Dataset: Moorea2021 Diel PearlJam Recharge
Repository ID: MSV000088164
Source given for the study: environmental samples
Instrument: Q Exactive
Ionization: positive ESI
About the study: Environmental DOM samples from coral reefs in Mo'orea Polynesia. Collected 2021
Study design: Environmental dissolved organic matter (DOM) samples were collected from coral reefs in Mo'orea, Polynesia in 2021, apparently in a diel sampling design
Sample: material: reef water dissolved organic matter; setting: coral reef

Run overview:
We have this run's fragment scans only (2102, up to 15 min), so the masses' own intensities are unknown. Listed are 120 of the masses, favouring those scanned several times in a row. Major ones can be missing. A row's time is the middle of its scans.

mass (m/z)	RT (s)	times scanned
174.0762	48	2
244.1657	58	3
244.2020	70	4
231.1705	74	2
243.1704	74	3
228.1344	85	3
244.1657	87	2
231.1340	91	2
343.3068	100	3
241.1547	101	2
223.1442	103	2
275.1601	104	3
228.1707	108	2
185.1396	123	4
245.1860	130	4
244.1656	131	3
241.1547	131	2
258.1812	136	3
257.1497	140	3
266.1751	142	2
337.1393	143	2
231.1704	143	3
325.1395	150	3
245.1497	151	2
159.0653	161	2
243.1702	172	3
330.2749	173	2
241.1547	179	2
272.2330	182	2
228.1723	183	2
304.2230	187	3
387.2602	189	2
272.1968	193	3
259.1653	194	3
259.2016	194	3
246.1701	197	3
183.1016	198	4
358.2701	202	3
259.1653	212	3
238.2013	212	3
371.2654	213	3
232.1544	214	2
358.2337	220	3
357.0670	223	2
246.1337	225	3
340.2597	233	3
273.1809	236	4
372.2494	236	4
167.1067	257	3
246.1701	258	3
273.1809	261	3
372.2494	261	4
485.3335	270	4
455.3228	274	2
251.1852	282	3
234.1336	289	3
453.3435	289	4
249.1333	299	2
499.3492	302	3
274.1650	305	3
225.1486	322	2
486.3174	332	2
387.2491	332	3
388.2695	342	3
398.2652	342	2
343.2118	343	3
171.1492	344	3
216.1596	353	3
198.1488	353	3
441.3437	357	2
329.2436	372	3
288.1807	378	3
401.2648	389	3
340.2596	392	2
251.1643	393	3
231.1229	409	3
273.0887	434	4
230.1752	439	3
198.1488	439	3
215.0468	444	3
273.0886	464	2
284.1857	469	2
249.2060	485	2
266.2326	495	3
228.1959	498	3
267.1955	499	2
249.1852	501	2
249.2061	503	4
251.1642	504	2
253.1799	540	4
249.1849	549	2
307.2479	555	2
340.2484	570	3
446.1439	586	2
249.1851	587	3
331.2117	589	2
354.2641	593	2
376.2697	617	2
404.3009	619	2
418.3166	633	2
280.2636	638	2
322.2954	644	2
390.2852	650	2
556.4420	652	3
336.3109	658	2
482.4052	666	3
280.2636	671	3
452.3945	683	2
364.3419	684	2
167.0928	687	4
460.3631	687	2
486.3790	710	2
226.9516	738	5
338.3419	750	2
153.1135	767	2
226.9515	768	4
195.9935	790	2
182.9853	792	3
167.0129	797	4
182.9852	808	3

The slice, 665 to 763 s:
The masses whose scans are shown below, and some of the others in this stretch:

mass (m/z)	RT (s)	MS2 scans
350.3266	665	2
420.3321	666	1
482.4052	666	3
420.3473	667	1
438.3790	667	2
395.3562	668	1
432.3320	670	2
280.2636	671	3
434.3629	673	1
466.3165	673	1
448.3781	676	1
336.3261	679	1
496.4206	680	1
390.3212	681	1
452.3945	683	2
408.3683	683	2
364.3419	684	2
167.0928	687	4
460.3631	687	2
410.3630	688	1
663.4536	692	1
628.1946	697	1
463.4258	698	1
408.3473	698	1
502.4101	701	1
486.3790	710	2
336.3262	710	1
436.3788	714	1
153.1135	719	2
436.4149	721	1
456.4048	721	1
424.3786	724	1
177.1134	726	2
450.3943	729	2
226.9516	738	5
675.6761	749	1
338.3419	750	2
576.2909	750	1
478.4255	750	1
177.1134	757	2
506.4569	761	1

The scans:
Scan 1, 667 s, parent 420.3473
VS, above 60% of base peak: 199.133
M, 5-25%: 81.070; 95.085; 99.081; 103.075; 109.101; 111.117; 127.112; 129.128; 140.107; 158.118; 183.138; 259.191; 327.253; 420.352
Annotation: Ion C26H46NO3+, likely [M+H]+ of C26H45NO3; structure open.
Fragment ions:
m/z 81.070 C6H9+
m/z 95.085 C7H11+
m/z 99.081 C6H11O+
m/z 103.075 C5H11O2+
m/z 109.101 C8H13+
m/z 111.117 C8H15+
m/z 127.112 C8H15O+
m/z 129.128 C8H17O+
m/z 140.107 C8H14NO+
m/z 158.118 C8H16NO2+
m/z 183.138 C11H19O2+
m/z 199.133 C11H19O3+
m/z 420.352 C26H46NO3+ precursor

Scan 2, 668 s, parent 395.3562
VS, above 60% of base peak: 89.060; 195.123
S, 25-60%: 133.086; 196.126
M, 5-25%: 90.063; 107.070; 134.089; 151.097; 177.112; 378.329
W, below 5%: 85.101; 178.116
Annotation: Ion C21H48NO5+, likely [M+NH4]+ of C21H44O5; structure open. The selected precursor is its M+1 isotope peak.

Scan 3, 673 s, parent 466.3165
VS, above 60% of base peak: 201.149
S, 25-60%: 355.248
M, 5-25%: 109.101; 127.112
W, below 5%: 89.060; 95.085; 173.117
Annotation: Best ion formula, uncertain: C26H44NO6+.
Fragment ions:
m/z 95.085 C7H11+
m/z 109.101 C8H13+
m/z 127.112 C8H15O+
m/z 173.117 C9H17O3+
m/z 201.149 C11H21O3+
m/z 355.248 C20H35O5+

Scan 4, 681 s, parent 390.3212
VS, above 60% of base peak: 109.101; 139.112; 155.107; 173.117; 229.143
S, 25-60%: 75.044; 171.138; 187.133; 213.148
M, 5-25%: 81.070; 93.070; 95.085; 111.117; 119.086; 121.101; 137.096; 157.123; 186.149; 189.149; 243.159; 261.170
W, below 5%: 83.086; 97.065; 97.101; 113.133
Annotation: Best ion formula, uncertain: C21H44NO5+.
Fragment ions:
m/z 75.044 C3H7O2+
m/z 81.070 C6H9+
m/z 83.086 C6H11+
m/z 93.070 C7H9+
m/z 95.085 C7H11+
m/z 97.065 C6H9O+
m/z 97.101 C7H13+
m/z 109.101 C8H13+
m/z 111.117 C8H15+
m/z 113.133 C8H17+
m/z 119.086 C9H11+
m/z 121.101 C9H13+
m/z 137.096 C9H13O+
m/z 139.112 C9H15O+
m/z 155.107 C9H15O2+
m/z 157.123 C9H17O2+
m/z 171.138 C10H19O2+
m/z 173.117 C9H17O3+
m/z 186.149 C10H20NO2+
m/z 187.133 C10H19O3+
m/z 189.149 C10H21O3+
m/z 213.148 C12H21O3+
m/z 261.170 C13H25O5+

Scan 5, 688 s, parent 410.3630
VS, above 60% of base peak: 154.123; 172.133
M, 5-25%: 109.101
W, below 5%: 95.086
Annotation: Ion C25H48NO3+, likely [M+H]+ of C25H47NO3; structure open.
Ranked candidates for C25H47NO3 [M+H]+:
CCCCCCCCCCCCCCCC(=O)NCC1(CC(=O)O)CCCCC1 (in silico) 0.15
2-(hexadecanoylamino)-6-methyl-5-methylideneheptanoic acid, C=C(CCC(NC(=O)CCCCCCCCCCCCCCC)C(=O)O)C(C)C 0.05
other 0.80
Fragment ions:
m/z 95.086 C7H11+
m/z 109.101 C8H13+
m/z 154.123 C9H16NO+
m/z 172.133 C9H18NO2+

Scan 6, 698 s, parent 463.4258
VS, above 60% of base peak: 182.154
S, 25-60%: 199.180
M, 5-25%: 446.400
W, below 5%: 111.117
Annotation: Composition C29H55N2O2+; not identified further.
Fragment ions:
m/z 111.117 C8H15+
m/z 182.154 C11H20NO+
m/z 199.180 C11H23N2O+
m/z 446.400 C29H52NO2+ (NH3 lost)

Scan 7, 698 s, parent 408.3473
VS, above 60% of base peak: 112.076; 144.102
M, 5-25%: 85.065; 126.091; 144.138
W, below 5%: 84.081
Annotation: Composition C25H46NO3+; not identified further.
Fragment ions:
m/z 84.081 C5H10N+
m/z 85.065 C5H9O+
m/z 112.076 C6H10NO+
m/z 126.091 C7H12NO+
m/z 144.102 C7H14NO2+
m/z 144.138 C8H18NO+

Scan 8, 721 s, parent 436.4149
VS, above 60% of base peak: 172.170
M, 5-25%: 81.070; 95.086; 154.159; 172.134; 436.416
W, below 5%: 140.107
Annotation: Composition C28H54NO2+; not identified further.
Fragment ions:
m/z 81.070 C6H9+
m/z 95.086 C7H11+
m/z 140.107 C8H14NO+
m/z 154.159 C10H20N+
m/z 172.134 C9H18NO2+
m/z 172.170 C10H22NO+
m/z 436.416 C28H54NO2+ precursor

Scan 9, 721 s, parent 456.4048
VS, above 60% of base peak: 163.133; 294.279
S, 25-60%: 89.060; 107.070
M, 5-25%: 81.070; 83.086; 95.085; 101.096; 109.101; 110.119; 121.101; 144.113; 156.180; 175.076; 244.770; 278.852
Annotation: Best ion formula, uncertain: C27H54NO4+.
Fragment ions:
m/z 81.070 C6H9+
m/z 83.086 C6H11+
m/z 95.085 C7H11+
m/z 101.096 C6H13O+
m/z 107.070 C4H11O3+
m/z 109.101 C8H13+
m/z 121.101 C9H13+
m/z 163.133 C8H19O3+
m/z 294.279 C19H36NO+

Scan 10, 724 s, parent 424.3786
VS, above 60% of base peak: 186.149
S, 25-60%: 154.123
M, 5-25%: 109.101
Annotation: Ion C26H50NO3+, likely [M+H]+ of C26H49NO3; structure open.
Fragment ions:
m/z 109.101 C8H13+
m/z 154.123 C9H16NO+
m/z 186.149 C10H20NO2+

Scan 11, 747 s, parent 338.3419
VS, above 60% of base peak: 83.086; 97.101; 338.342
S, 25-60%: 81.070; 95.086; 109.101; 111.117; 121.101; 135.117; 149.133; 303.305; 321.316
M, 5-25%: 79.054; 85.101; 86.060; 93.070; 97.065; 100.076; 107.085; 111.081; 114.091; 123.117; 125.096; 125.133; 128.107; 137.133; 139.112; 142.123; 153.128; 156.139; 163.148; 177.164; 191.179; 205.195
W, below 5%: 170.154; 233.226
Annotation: Composition C22H44NO+; not identified further. Class: Fatty Acyls.
Fragment ions:
m/z 79.054 C6H7+
m/z 81.070 C6H9+
m/z 83.086 C6H11+
m/z 85.101 C6H13+
m/z 86.060 C4H8NO+
m/z 93.070 C7H9+
m/z 95.086 C7H11+
m/z 97.065 C6H9O+
m/z 97.101 C7H13+
m/z 100.076 C5H10NO+
m/z 107.085 C8H11+
m/z 109.101 C8H13+
m/z 111.081 C7H11O+
m/z 111.117 C8H15+
m/z 114.091 C6H12NO+
m/z 121.101 C9H13+
m/z 123.117 C9H15+
m/z 125.096 C8H13O+
m/z 125.133 C9H17+
m/z 128.107 C7H14NO+
m/z 135.117 C10H15+
m/z 137.133 C10H17+
m/z 139.112 C9H15O+
m/z 142.123 C8H16NO+
m/z 149.133 C11H17+
m/z 153.128 C10H17O+
m/z 156.139 C9H18NO+
m/z 163.148 C12H19+
m/z 170.154 C10H20NO+
m/z 177.164 C13H21+
m/z 303.305 C22H39+ (H2O + NH3 lost)
m/z 321.316 C22H41O+ (NH3 lost)
m/z 338.342 C22H44NO+ precursor

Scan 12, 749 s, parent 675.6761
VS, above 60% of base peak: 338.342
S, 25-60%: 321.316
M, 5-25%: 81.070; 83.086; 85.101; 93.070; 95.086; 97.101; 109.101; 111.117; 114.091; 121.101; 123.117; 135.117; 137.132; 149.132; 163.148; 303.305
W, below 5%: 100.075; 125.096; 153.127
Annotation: Best ion formula, uncertain: C44H87N2O2+.
Fragment ions:
m/z 81.070 C6H9+
m/z 83.086 C6H11+
m/z 85.101 C6H13+
m/z 93.070 C7H9+
m/z 95.086 C7H11+
m/z 97.101 C7H13+
m/z 100.075 C5H10NO+
m/z 109.101 C8H13+
m/z 111.117 C8H15+
m/z 114.091 C6H12NO+
m/z 121.101 C9H13+
m/z 123.117 C9H15+
m/z 125.096 C8H13O+
m/z 135.117 C10H15+
m/z 137.132 C10H17+
m/z 149.132 C11H17+
m/z 153.127 C10H17O+
m/z 163.148 C12H19+
m/z 303.305 C22H39+
m/z 321.316 C22H41O+
m/z 338.342 C22H44NO+

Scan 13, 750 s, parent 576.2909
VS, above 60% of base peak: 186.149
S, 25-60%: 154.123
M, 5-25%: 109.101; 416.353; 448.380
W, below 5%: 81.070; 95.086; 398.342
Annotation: Fragments with one fitting formula: 154.123 C9H16NO+, 109.101 C8H13+. No confident formula. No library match.

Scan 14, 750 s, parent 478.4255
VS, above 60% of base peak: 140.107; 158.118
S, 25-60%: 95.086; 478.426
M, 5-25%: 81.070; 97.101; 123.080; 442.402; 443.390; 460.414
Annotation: Level 3: related to FA 22:1 amide of gamma-aminobutyric acid, with +C4H6 (+54.0470 Da). That gives C30H55NO3 ([M+H]+). The formula is firmer than the structure.
Fragment ions:
m/z 81.070 C6H9+
m/z 95.086 C7H11+
m/z 97.101 C7H13+
m/z 140.107 C8H14NO+
m/z 158.118 C8H16NO2+
m/z 478.426 C30H56NO3+ precursor

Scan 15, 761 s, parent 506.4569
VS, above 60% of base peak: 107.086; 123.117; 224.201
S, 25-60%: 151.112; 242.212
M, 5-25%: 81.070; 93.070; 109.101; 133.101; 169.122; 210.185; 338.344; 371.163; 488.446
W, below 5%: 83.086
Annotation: Ion C32H60NO3+, likely [M+H]+ of C32H59NO3; structure open. Class: Fatty Acyls.
Fragment ions:
m/z 81.070 C6H9+
m/z 83.086 C6H11+
m/z 93.070 C7H9+
m/z 107.086 C8H11+
m/z 109.101 C8H13+
m/z 123.117 C9H15+
m/z 133.101 C10H13+
m/z 151.112 C10H15O+
m/z 169.122 C10H17O2+
m/z 210.185 C13H24NO+
m/z 224.201 C14H26NO+
m/z 242.212 C14H28NO2+
m/z 488.446 C32H58NO2+ (H2O lost)

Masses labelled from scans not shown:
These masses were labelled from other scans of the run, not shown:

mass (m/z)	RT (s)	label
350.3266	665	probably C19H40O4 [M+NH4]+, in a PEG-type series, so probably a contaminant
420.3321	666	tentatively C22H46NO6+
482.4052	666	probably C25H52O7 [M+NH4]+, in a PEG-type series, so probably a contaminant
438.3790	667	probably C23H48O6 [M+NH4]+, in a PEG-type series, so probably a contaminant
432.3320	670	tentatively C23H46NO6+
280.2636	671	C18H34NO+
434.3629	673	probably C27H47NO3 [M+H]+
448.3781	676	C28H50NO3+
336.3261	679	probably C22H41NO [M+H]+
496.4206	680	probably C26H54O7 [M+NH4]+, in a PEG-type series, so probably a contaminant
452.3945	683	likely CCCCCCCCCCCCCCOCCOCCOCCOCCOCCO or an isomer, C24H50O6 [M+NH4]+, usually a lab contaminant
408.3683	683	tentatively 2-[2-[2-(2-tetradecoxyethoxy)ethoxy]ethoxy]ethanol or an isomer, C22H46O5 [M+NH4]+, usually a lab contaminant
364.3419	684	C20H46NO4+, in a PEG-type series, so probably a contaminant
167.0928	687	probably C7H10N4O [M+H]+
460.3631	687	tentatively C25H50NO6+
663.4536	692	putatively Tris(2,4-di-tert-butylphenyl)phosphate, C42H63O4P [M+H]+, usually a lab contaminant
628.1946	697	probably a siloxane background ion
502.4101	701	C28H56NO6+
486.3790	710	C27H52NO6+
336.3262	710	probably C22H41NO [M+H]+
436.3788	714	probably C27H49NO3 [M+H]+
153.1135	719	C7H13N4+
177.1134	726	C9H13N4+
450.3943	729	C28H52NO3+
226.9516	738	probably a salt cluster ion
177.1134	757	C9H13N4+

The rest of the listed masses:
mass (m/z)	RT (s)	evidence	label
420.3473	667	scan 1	probably C26H45NO3 [M+H]+
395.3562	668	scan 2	perhaps an isotope peak of C21H48NO5+
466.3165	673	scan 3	tentatively C26H44NO6+
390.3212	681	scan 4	tentatively C21H44NO5+
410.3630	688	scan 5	probably C25H47NO3 [M+H]+
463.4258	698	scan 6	C29H55N2O2+
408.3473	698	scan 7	C25H46NO3+
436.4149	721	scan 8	C28H54NO2+
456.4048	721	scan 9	tentatively C27H54NO4+
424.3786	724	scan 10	probably C26H49NO3 [M+H]+
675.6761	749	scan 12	tentatively C44H87N2O2+
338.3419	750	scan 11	C22H44NO+
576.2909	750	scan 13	no label
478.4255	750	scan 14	probably C30H55NO3 [M+H]+
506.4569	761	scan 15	probably C32H59NO3 [M+H]+